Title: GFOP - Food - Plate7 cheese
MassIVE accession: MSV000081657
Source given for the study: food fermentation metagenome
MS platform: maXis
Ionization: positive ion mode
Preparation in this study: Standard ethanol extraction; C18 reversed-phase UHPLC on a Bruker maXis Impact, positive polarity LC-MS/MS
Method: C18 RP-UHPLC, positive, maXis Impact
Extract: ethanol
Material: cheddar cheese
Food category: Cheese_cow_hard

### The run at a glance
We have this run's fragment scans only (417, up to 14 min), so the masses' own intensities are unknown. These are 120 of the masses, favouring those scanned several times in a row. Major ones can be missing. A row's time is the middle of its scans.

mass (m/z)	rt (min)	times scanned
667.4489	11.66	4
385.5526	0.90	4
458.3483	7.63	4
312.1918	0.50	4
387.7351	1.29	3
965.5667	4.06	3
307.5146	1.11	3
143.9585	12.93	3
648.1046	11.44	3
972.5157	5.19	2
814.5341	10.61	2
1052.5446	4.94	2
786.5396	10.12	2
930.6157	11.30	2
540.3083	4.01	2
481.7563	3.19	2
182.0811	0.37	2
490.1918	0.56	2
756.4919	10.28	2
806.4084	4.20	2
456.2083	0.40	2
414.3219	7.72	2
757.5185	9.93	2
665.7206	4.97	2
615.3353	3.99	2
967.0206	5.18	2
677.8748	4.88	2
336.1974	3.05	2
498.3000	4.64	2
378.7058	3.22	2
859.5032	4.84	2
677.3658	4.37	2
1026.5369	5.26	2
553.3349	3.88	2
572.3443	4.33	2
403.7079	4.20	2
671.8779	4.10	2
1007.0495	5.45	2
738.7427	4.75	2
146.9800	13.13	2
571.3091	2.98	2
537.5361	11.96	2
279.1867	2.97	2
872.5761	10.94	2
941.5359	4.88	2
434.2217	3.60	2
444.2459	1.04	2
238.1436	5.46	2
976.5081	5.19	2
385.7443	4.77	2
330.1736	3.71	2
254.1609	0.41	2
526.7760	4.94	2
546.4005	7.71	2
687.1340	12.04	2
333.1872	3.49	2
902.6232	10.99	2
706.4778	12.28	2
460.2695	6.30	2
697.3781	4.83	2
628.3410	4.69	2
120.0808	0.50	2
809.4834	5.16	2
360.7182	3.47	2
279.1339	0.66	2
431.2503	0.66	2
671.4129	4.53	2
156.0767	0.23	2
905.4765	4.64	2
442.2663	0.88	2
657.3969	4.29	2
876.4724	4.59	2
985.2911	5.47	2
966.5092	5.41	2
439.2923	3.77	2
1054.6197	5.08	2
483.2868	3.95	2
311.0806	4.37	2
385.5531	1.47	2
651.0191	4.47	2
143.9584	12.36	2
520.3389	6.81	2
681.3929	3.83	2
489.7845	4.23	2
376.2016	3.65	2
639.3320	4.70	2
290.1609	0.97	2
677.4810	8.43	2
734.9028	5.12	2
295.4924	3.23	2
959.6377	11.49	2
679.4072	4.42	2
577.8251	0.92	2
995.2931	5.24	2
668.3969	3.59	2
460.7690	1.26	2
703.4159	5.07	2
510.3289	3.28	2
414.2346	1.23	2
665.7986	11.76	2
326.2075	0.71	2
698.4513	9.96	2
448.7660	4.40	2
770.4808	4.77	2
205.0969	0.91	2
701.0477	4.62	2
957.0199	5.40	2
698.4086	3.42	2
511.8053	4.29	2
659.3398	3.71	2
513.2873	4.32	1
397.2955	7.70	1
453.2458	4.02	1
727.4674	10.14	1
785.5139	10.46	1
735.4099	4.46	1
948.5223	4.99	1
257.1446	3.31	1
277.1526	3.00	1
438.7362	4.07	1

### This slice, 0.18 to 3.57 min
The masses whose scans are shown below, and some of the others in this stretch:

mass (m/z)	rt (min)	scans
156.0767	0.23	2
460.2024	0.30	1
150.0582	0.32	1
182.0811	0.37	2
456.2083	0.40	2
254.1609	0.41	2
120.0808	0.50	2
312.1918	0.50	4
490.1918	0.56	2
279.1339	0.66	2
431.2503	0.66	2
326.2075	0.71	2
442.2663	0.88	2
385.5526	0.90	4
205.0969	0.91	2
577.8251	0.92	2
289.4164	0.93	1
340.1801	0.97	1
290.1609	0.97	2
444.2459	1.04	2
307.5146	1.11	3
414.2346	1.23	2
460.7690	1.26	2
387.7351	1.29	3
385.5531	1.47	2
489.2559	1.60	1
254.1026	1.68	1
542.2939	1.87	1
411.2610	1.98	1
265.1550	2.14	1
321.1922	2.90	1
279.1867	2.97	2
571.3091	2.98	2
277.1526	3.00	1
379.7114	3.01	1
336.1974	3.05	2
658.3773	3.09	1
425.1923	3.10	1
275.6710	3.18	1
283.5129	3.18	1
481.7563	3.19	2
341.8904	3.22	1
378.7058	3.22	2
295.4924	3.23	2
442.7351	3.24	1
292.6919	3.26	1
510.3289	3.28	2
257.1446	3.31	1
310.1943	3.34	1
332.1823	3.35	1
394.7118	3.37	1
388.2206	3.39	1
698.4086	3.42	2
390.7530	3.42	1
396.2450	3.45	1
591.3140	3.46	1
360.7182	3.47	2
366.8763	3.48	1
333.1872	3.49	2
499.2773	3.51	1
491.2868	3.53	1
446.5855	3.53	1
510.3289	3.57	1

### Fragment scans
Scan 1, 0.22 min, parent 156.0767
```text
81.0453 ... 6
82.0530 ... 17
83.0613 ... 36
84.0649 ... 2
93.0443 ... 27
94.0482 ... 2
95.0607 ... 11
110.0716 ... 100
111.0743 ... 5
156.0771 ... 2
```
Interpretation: histidine, C6H9N3O2, [M+H]+, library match (level 2). SMILES NC(Cc1c[nH]cn1)C(=O)O A positional isomer or stereoisomer could give the same spectrum.
Peaks:
156.0771 = C6H10N3O2+ (precursor)
110.0716 = C5H8N3+ histidine immonium
95.0607 = C5H7N2+ (loss of CH3NO2)
93.0443 = C5H5N2+ (loss of CH5NO2)
83.0613 = C4H7N2+ (piece *Cc1c[nH]cn1)

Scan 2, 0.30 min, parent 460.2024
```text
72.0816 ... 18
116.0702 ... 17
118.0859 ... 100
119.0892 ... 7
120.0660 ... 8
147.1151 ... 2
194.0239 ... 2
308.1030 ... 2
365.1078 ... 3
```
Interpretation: Low-mass fragments fit 120.0660 C4H10NO3+, 118.0859 C5H12NO2+, 116.0702 C5H10NO2+, 72.0816 C4H10N+.

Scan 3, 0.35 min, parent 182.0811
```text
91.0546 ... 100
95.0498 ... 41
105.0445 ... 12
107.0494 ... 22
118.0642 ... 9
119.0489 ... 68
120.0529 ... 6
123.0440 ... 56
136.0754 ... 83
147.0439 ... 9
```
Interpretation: Putatively Tyrosine (C9H11NO3, [M+H]+): NC(Cc1ccc(O)cc1)C(=O)O A positional isomer or stereoisomer could give the same spectrum.
Peaks:
147.0439 = C9H7O2+ (loss of H2O + NH3)
136.0754 = C8H10NO+ tyrosine immonium
123.0440 = C7H7O2+ (loss of C2H5NO)
119.0489 = C8H7O+ (loss of CH5NO2)
107.0494 = C7H7O+ hydroxybenzyl
95.0498 = C6H7O+ (piece *c1ccc(O)cc1)
91.0546 = C7H7+ benzyl/tropylium

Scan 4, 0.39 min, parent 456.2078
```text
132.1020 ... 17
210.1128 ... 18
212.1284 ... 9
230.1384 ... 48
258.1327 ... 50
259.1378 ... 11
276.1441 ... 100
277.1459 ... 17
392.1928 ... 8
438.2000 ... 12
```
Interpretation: Ion C18H34NO12+, likely [M+H]+ of C18H33NO12; structure open. (p = 0.98).
Peaks:
392.1928 = C17H30NO9+ (loss of CH2O2 + H2O)
276.1441 = C12H22NO6+
258.1327 = C12H20NO5+
230.1384 = C11H20NO4+
212.1284 = C11H18NO3+
210.1128 = C11H16NO3+
132.1020 = C6H14NO2+
Candidates for C18H33NO12 [M+H]+, with the chance of each:
CC(C)CC(NCC1(O)OCC(O)C(OC2OC(CO)C(O)C(O)C2O)C1O)C(=O)O (0.23)
CC(C)CC(NCC1(O)OC(CO)C(OC2OC(CO)C(O)C(O)C2O)C1O)C(=O)O (0.13)
something else (0.64)

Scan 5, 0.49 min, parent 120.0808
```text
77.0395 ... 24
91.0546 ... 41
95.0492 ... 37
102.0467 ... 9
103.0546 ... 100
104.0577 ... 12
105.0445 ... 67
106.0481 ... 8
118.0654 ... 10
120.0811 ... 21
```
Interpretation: Ion formula C8H10N+; adduct and structure open. May be an in-source fragment. (p = 0.97).
Peaks:
120.0811 = C8H10N+ (precursor)
103.0546 = C8H7+ (loss of NH3)
91.0546 = C7H7+ (loss of CH3N)
77.0395 = C6H5+ (loss of C2H5N)

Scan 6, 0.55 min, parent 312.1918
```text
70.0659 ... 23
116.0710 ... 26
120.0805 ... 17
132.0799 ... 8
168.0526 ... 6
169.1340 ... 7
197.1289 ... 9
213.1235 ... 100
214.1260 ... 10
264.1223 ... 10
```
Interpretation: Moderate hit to Val-pro-pro, CC(C)C(N)C(=O)N1CCCC1C(=O)N1CCCC1C(=O)O; C15H25N3O4 as [M+H]+. The formula is firmer than the structure.
Peaks:
213.1235 = C10H17N2O3+ (loss of C5H9NO)
197.1289 = C10H17N2O2+
169.1340 = C9H17N2O+
116.0710 = C5H10NO2+
70.0659 = C4H8N+

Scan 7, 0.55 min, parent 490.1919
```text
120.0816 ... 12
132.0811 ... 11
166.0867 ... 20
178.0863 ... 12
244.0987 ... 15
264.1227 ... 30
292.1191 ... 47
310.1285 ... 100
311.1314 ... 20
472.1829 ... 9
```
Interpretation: Ion C21H32NO12+, likely [M+H]+ of C21H31NO12; structure open. (p = 0.99). Class: Carboxylic acids and derivatives.
Peaks:
472.1829 = C21H30NO11+ (loss of H2O)
310.1285 = C15H20NO6+
292.1191 = C15H18NO5+
264.1227 = C14H18NO4+
178.0863 = C10H12NO2+
166.0867 = C9H12NO2+
132.0811 = C9H10N+
120.0816 = C8H10N+
Candidates for C21H31NO12 [M+H]+, with the chance of each:
O=C(O)C(Cc1ccccc1)NCC1(O)OCC(O)C(OC2OC(CO)C(O)C(O)C2O)C1O (0.24)
O=C(O)C(Cc1ccccc1)NCC1(O)OC(CO)C(OC2OC(CO)C(O)C(O)C2O)C1O (in silico) (0.06)
something else (0.70)

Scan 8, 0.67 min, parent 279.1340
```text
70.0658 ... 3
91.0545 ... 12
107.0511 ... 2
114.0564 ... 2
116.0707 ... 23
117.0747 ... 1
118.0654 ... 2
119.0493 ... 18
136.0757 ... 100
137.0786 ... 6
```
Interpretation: Level 2: tyrosyl-proline | C14H18N2O4 | [M+H]+ | NC(Cc1ccc(O)cc1)C(=O)N1CCCC1C(=O)O.
Peaks:
136.0757 = C8H10NO+ tyrosine immonium
119.0493 = C8H7O+
118.0654 = C8H8N+
116.0707 = C5H10NO2+ (piece *N1CCCC1C(=O)O)
91.0545 = C7H7+ benzyl/tropylium
70.0658 = C4H8N+ pyrrolinium (proline/pyrrolidine immonium)

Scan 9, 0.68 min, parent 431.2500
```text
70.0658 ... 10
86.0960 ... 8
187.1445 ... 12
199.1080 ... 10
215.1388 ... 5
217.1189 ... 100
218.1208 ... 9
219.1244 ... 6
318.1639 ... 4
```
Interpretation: Ion C19H35N4O7+, likely [M+H]+ of C19H34N4O7; structure open. (p = 0.97).
Peaks:
217.1189 = C9H17N2O4+
215.1388 = C10H19N2O3+
199.1080 = C9H15N2O3+
187.1445 = C9H19N2O2+
86.0960 = C5H12N+
70.0658 = C4H8N+
Candidates for C19H34N4O7 [M+H]+, with the chance of each:
CCC(C)C(N)C(=O)NC(C(=O)N1CCCC1C(=O)NC(C(=O)O)C(C)O)C(C)O (in silico) (0.20)
something else (0.80)

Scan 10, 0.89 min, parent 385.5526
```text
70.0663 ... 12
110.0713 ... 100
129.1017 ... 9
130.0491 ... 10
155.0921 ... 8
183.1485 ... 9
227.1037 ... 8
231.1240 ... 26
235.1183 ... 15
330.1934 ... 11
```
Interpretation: Low-mass fragments fit 110.0713 C5H8N3+. Often a marker: 110.0713 (histidine immonium); isomers are possible.

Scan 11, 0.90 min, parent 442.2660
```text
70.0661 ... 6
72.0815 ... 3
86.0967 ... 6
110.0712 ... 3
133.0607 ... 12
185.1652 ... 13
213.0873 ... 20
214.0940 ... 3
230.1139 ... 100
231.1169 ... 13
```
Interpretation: Ion C20H36N5O6+, likely [M+H]+ of C20H35N5O6; structure open. (p = 0.99).
Peaks:
230.1139 = C9H16N3O4+
213.0873 = C9H13N2O4+
185.1652 = C10H21N2O+
133.0607 = C4H9N2O3+
86.0967 = C5H12N+
70.0661 = C4H8N+
Candidates for C20H35N5O6 [M+H]+, with the chance of each:
CCC(C)C(N)C(=O)NC(C(=O)N1CCCC1C(=O)NC(CC(N)=O)C(=O)O)C(C)C (in silico) (0.10)
CC(C)CC(N)C(=O)NC(C(=O)N1CCCC1C(=O)NC(CC(N)=O)C(=O)O)C(C)C (in silico) (0.07)
something else (0.83)

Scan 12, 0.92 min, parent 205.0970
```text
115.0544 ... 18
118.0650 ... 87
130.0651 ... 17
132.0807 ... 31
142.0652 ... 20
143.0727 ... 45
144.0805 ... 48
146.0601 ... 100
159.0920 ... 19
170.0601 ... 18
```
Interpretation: Tryptophan, C11H12N2O2, [M+H]+, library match (level 2). SMILES NC(Cc1c[nH]c2ccccc12)C(=O)O.
Peaks:
170.0601 = C11H8NO+ (loss of H2O + NH3)
159.0920 = C10H11N2+ tryptophan immonium
146.0601 = C9H8NO+ (loss of C2H5NO)
144.0805 = C10H10N+ (loss of CH3NO2)
143.0727 = C10H9N+•
142.0652 = C10H8N+ (loss of CH5NO2)
132.0807 = C9H10N+ (piece *Cc1c[nH]c2ccccc12)
130.0651 = C9H8N+ indolylmethyl (quinolinium)
118.0650 = C8H8N+ (piece *c1c[nH]c2ccccc12)
115.0544 = C9H7+ (loss of C2H6N2O2)

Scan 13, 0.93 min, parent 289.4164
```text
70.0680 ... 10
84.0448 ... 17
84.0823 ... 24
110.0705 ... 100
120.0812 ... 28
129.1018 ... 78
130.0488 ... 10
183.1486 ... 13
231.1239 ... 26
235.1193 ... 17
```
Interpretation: Low-mass fragments fit 84.0448 C4H6NO+. Often a marker: 84.0448 (glutamate or glutamine fragment); isomers are possible.

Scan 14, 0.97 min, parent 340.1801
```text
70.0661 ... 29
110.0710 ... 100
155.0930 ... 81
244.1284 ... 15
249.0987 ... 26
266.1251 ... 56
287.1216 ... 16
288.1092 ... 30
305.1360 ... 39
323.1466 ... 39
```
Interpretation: Reads as metal adduct ion. (p = 0.62)

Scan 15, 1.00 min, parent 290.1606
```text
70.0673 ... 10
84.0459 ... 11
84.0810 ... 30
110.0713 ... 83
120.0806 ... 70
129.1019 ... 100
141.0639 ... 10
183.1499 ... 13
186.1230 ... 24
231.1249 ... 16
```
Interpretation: Candidate ion formulas, none certain: C14H20N5O2+, score 0.36. Low-mass fragments fit 110.0713 C5H8N3+, 84.0810 C5H10N+. Often a marker: 110.0713 (histidine immonium), 84.0810 (lysine or pipecolate immonium); isomers are possible.

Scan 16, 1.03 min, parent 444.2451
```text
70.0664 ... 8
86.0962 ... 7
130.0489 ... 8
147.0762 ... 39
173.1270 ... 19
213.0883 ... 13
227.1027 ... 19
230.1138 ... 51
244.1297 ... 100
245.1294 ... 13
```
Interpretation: Ion C19H34N5O7+, likely [M+H]+ of C19H33N5O7; structure open. (p = 0.93).
Peaks:
244.1297 = C10H18N3O4+
230.1138 = C9H16N3O4+
227.1027 = C10H15N2O4+
147.0762 = C5H11N2O3+
86.0962 = C5H12N+

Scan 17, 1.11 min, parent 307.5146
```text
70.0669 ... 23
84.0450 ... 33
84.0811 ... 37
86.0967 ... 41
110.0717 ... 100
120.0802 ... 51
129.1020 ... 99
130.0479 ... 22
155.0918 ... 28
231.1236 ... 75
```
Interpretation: Low-mass fragments fit 86.0967 C5H12N+, 84.0811 C5H10N+, 84.0450 C4H6NO+. Often a marker: 86.0967 (leucine or isoleucine immonium), 84.0811 (lysine or pipecolate immonium), 84.0450 (glutamate or glutamine fragment); isomers are possible.

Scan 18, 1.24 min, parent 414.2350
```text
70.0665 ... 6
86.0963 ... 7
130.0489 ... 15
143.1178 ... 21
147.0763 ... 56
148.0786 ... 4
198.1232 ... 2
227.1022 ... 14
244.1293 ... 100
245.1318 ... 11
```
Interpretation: Ion C18H32N5O6+, likely [M+H]+ of C18H31N5O6; structure open. (p = 0.98).
Peaks:
244.1293 = C10H18N3O4+
227.1022 = C10H15N2O4+
147.0763 = C5H11N2O3+
143.1178 = C7H15N2O+
86.0963 = C5H12N+
Candidates for C18H31N5O6 [M+H]+, with the chance of each:
CC(C)CC(NC(=O)CN)C(=O)N1CCCC1C(=O)NC(CCC(N)=O)C(=O)O (in silico) (0.06)
CCC(C)C(NC(=O)CN)C(=O)N1CCCC1C(=O)NC(CCC(N)=O)C(=O)O (in silico) (0.05)
something else (0.89)

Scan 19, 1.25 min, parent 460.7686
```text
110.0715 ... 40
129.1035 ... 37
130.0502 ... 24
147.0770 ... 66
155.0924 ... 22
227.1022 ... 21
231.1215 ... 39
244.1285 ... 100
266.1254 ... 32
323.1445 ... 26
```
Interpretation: Low-mass fragments fit 155.0924 C6H11N4O+, 147.0770 C5H11N2O3+, 130.0502 C5H8NO3+, 110.0715 C5H8N3+. Often a marker: 110.0715 (histidine immonium); isomers are possible.

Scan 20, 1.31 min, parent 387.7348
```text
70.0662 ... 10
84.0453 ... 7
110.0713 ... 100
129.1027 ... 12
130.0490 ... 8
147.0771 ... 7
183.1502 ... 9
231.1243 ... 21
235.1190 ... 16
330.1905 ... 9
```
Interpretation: Low-mass fragments fit 129.1027 C6H13N2O+, 110.0713 C5H8N3+. Often a marker: 110.0713 (histidine immonium); isomers are possible.

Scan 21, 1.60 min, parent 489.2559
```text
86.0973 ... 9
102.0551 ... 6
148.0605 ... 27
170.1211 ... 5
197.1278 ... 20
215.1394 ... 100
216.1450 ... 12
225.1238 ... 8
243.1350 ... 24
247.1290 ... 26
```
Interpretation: Ion formula C21H37N4O9+; adduct and structure open. (p = 1.00).
Peaks:
247.1290 = C10H19N2O5+
243.1350 = C11H19N2O4+
225.1238 = C11H17N2O3+
215.1394 = C10H19N2O3+
197.1278 = C10H17N2O2+
148.0605 = C5H10NO4+
102.0551 = C4H8NO2+
86.0973 = C5H12N+

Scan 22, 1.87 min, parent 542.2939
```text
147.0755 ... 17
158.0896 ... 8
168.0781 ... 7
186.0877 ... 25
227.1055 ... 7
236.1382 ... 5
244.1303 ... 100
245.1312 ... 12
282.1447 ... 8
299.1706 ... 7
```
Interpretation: Ion C23H40N7O8+, likely [M+H]+ of C23H39N7O8; structure open. (p = 0.96).
Peaks:
282.1447 = C13H20N3O4+
186.0877 = C7H12N3O3+
Candidates for C23H39N7O8 [M+H]+, with the chance of each:
CC(C)CC(NC(=O)CNC(=O)C(N)CCC(N)=O)C(=O)N1CCCC1C(=O)NC(CCC(N)=O)C(=O)O (in silico) (0.10)
CCC(C)C(NC(=O)CNC(=O)C(N)CCC(N)=O)C(=O)N1CCCC1C(=O)NC(CCC(N)=O)C(=O)O (in silico) (0.03)
something else (0.87)

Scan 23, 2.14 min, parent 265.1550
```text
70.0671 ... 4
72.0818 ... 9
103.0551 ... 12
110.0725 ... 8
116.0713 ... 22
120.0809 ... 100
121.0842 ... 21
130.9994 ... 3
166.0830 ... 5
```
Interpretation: Ion C14H21N2O3+, likely [M+H]+ of C14H20N2O3; structure open. (p = 0.98).
Peaks:
120.0809 = C8H10N+
116.0713 = C5H10NO2+
103.0551 = C8H7+
72.0818 = C4H10N+

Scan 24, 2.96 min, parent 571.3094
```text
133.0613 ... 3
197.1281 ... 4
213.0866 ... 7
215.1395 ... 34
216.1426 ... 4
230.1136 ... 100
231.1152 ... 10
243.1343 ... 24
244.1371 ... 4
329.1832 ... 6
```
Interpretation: Ion C25H43N6O9+, likely [M+H]+ of C25H42N6O9; structure open. (p = 0.99).
Peaks:
329.1832 = C14H25N4O5+
243.1343 = C11H19N2O4+
230.1136 = C9H16N3O4+
215.1395 = C10H19N2O3+
213.0866 = C9H13N2O4+
Candidates for C25H42N6O9 [M+H]+, with the chance of each:
CCC(C)C(NC(=O)C(N)CCC(=O)O)C(=O)NC(C(=O)N1CCCC1C(=O)NC(CC(N)=O)C(=O)O)C(C)C (0.49)
something else (0.51)

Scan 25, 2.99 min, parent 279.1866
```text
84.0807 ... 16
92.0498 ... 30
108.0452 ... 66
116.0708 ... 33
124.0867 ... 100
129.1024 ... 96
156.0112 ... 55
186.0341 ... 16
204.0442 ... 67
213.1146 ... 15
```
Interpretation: Low-mass fragments fit 129.1024 C6H13N2O+, 116.0708 C5H10NO2+, 92.0498 C6H6N+, 84.0807 C5H10N+. Often a marker: 84.0807 (lysine or pipecolate immonium); isomers are possible.

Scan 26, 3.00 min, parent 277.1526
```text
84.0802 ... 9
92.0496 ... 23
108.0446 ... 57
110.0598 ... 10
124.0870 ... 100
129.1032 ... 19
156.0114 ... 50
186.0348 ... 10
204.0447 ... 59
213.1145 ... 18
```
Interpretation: Low-mass fragments fit 124.0870 C6H10N3+, 108.0446 C6H6NO+, 92.0496 C6H6N+, 84.0802 C5H10N+.

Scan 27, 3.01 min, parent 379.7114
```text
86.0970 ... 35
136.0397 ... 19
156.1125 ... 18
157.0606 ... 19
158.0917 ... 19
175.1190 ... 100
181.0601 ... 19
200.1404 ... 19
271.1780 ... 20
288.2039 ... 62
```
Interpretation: Low-mass fragments fit 157.0606 C6H9N2O3+, 86.0970 C5H12N+. Often a marker: 86.0970 (leucine or isoleucine immonium); isomers are possible.

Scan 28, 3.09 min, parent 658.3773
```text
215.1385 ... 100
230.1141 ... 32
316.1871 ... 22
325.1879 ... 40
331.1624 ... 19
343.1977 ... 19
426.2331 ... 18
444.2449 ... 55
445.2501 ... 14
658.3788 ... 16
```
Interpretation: No annotation.

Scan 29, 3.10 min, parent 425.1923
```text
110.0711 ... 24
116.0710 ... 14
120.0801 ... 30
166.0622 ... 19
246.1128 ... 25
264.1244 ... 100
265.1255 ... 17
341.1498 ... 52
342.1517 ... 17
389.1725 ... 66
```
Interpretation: Ion formula probably C20H29N2O8+. (p = 0.68).
Peaks:
389.1725 = C20H25N2O6+ (loss of 2 H2O)
341.1498 = C19H21N2O4+
264.1244 = C14H18NO4+
246.1128 = C14H16NO3+
166.0622 = C9H10O3+•
120.0801 = C8H10N+
116.0710 = C5H10NO2+
Candidates for C20H28N2O8 [M+H]+, with the chance of each:
O=C(CNC(Cc1ccccc1)C(=O)N1CCCC1C(=O)O)C(O)C(O)C(O)CO (in silico) (0.17)
something else (0.83)

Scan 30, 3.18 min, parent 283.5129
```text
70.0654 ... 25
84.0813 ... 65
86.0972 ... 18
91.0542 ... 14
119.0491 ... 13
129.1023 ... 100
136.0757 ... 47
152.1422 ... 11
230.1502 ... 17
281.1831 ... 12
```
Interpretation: Low-mass fragments fit 70.0654 C4H8N+. Often a marker: 70.0654 (proline immonium); isomers are possible.

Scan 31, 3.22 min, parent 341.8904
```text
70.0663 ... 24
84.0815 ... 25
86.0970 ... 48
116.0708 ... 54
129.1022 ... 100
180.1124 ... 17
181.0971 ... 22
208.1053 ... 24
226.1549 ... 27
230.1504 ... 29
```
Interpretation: Low-mass fragments fit 129.1022 C6H13N2O+, 116.0708 C5H10NO2+, 86.0970 C5H12N+, 84.0815 C5H10N+. Often a marker: 86.0970 (leucine or isoleucine immonium), 84.0815 (lysine or pipecolate immonium); isomers are possible.

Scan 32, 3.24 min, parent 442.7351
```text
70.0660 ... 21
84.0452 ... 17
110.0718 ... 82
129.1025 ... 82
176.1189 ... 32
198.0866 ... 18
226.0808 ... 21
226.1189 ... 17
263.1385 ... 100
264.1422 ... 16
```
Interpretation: Low-mass fragments fit 129.1025 C6H13N2O+, 84.0452 C4H6NO+. Often a marker: 84.0452 (glutamate or glutamine fragment); isomers are possible.

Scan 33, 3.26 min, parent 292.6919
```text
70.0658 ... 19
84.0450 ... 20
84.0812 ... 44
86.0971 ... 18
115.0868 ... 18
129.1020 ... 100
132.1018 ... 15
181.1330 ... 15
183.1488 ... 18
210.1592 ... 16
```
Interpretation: Low-mass fragments fit 86.0971 C5H12N+, 84.0812 C5H10N+, 84.0450 C4H6NO+, 70.0658 C4H8N+. Often a marker: 86.0971 (leucine or isoleucine immonium), 84.0812 (lysine or pipecolate immonium), 84.0450 (glutamate or glutamine fragment); isomers are possible.

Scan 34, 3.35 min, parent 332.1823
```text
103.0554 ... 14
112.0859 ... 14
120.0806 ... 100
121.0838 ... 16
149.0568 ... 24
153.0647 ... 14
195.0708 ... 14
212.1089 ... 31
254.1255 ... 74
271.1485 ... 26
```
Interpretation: Low-mass fragments fit 120.0806 C8H10N+. Often a marker: 120.0806 (phenylalanine immonium); isomers are possible.

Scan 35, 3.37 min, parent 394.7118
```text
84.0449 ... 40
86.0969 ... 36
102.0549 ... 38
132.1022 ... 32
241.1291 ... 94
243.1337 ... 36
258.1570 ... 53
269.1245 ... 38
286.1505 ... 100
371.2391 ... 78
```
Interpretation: Low-mass fragments fit 132.1022 C6H14NO2+, 102.0549 C4H8NO2+, 86.0969 C5H12N+, 84.0449 C4H6NO+. Often a marker: 86.0969 (leucine or isoleucine immonium), 84.0449 (glutamate or glutamine fragment); isomers are possible.

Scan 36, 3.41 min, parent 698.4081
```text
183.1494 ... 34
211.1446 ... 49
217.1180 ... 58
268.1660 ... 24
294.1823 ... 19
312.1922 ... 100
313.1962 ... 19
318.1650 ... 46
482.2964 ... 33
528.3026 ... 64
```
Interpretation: Ion C32H56N7O10+, likely [M+H]+ of C32H55N7O10; structure open. (p = 0.99). Class: Polypeptides.
Peaks:
528.3026 = C24H42N5O8+
294.1823 = C15H24N3O3+
268.1660 = C13H22N3O3+
217.1180 = C9H17N2O4+
211.1446 = C11H19N2O2+
183.1494 = C10H19N2O+

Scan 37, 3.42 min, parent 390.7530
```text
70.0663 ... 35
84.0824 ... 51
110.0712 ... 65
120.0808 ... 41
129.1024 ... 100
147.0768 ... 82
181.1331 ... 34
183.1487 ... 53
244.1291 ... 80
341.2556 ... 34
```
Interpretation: Low-mass fragments fit 147.0768 C5H11N2O3+, 129.1024 C6H13N2O+, 120.0808 C8H10N+, 110.0712 C5H8N3+. Often a marker: 120.0808 (phenylalanine immonium), 110.0712 (histidine immonium); isomers are possible.

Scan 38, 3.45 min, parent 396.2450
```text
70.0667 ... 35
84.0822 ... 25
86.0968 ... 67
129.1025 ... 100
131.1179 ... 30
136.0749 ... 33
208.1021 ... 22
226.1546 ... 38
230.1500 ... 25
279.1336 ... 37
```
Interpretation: Low-mass fragments fit 129.1025 C6H13N2O+, 86.0968 C5H12N+. Often a marker: 86.0968 (leucine or isoleucine immonium); isomers are possible.

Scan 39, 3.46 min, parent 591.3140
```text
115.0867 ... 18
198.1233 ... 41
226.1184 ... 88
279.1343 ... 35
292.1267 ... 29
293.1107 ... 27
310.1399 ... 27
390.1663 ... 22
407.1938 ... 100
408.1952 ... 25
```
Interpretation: Ion C28H43N6O8+, likely [M+H]+ of C28H42N6O8; structure open. (p = 0.97). Class: Polypeptides.
Peaks:
407.1938 = C19H27N4O6+
390.1663 = C19H24N3O6+
310.1399 = C14H20N3O5+
226.1184 = C10H16N3O3+
198.1233 = C9H16N3O2+
115.0867 = C5H11N2O+
Candidates for C28H42N6O8 [M+H]+, with the chance of each:
CCC(C)C(NC(=O)C(C)N)C(=O)N1CCCC1C(=O)NC(CCC(N)=O)C(=O)NC(Cc1ccc(O)cc1)C(=O)O (in silico) (0.08)
CC(C)CC(NC(=O)C(C)N)C(=O)N1CCCC1C(=O)NC(CCC(N)=O)C(=O)NC(Cc1ccc(O)cc1)C(=O)O (in silico) (0.06)
something else (0.86)

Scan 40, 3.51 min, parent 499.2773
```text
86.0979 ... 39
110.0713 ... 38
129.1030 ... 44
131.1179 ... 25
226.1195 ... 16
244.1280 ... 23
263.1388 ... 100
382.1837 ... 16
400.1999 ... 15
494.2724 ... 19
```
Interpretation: Low-mass fragments fit 131.1179 C6H15N2O+, 129.1030 C6H13N2O+, 110.0713 C5H8N3+. Often a marker: 110.0713 (histidine immonium); isomers are possible.

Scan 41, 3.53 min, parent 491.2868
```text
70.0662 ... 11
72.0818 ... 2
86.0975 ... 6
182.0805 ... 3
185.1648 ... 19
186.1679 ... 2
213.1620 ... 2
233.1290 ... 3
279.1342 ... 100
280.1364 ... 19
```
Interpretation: Ion C25H39N4O6+, likely [M+H]+ of C25H38N4O6; structure open. (p = 1.00).
Peaks:
279.1342 = C14H19N2O4+
185.1648 = C10H21N2O+
86.0975 = C5H12N+
70.0662 = C4H8N+
Candidates for C25H38N4O6 [M+H]+, with the chance of each:
CCC(C)C(NC(=O)C(N)C(C)C)C(=O)N1CCCC1C(=O)NC(Cc1ccc(O)cc1)C(=O)O (in silico) (0.05)
CC(C)CC(N)C(=O)NC(C(=O)N1CCCC1C(=O)NC(Cc1ccc(O)cc1)C(=O)O)C(C)C (in silico) (0.03)
CCC(C)C(N)C(=O)NC(C(=O)N1CCCC1C(=O)NC(Cc1ccc(O)cc1)C(=O)O)C(C)C (in silico) (0.03)
CC(C)CC(NC(=O)C(N)C(C)C)C(=O)N1CCCC1C(=O)NC(Cc1ccc(O)cc1)C(=O)O (in silico) (0.03)
something else (0.86)

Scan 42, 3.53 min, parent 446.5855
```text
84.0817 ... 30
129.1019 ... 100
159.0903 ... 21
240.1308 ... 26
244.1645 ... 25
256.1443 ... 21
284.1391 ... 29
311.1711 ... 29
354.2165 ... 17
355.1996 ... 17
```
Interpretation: No annotation.

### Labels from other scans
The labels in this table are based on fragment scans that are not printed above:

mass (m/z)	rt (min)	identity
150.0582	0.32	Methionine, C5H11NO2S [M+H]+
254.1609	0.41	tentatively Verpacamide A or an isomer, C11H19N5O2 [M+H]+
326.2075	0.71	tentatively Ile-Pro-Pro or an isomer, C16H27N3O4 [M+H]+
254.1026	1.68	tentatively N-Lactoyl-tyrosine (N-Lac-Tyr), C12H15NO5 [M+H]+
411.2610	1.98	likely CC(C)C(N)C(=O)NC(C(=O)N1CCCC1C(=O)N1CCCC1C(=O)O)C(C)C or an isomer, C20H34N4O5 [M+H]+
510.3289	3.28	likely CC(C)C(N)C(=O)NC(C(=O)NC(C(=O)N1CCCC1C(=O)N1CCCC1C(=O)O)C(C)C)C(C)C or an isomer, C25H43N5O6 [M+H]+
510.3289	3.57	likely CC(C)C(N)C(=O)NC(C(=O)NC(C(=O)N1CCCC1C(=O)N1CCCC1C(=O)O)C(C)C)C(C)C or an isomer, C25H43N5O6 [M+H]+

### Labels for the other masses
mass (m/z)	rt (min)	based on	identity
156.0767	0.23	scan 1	putatively histidine, C6H9N3O2 [M+H]+
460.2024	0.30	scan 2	unknown
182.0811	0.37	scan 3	putatively Tyrosine, C9H11NO3 [M+H]+
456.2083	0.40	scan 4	probably C18H33NO12 [M+H]+
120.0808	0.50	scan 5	probably C8H10N+
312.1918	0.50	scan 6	tentatively Val-pro-pro or an isomer, C15H25N3O4 [M+H]+
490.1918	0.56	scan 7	probably C21H31NO12 [M+H]+
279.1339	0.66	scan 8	putatively tyrosyl-proline, C14H18N2O4 [M+H]+
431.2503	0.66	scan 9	probably C19H34N4O7 [M+H]+
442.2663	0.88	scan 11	probably C20H35N5O6 [M+H]+
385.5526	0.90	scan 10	unknown
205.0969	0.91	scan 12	putatively Tryptophan, C11H12N2O2 [M+H]+
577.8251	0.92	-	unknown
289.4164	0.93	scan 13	unknown
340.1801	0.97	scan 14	probably a metal adduct ion
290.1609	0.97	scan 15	unknown
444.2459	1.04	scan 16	probably C19H33N5O7 [M+H]+
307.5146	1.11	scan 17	unknown
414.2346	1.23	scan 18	probably C18H31N5O6 [M+H]+
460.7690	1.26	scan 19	unknown
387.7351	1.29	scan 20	unknown
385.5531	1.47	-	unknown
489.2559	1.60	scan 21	C21H37N4O9+
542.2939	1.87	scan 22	probably C23H39N7O8 [M+H]+
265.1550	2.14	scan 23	probably C14H20N2O3 [M+H]+
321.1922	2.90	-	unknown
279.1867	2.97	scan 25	unknown
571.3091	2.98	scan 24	probably C25H42N6O9 [M+H]+
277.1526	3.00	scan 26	unknown
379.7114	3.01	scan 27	unknown
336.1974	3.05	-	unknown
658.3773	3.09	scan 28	unknown
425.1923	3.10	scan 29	tentatively C20H29N2O8+
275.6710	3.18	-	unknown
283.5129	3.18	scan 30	unknown
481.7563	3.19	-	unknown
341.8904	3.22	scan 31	unknown
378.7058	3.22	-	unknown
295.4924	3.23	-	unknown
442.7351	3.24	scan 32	unknown
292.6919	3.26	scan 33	unknown
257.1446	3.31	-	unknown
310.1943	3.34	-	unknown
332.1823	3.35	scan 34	unknown
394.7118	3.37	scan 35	unknown
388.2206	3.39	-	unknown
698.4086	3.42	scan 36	probably C32H55N7O10 [M+H]+
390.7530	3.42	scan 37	unknown
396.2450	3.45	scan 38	unknown
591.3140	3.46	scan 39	probably C28H42N6O8 [M+H]+
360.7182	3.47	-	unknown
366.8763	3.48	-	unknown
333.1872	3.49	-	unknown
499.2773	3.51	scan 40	unknown
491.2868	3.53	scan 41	probably C25H38N4O6 [M+H]+
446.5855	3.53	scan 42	unknown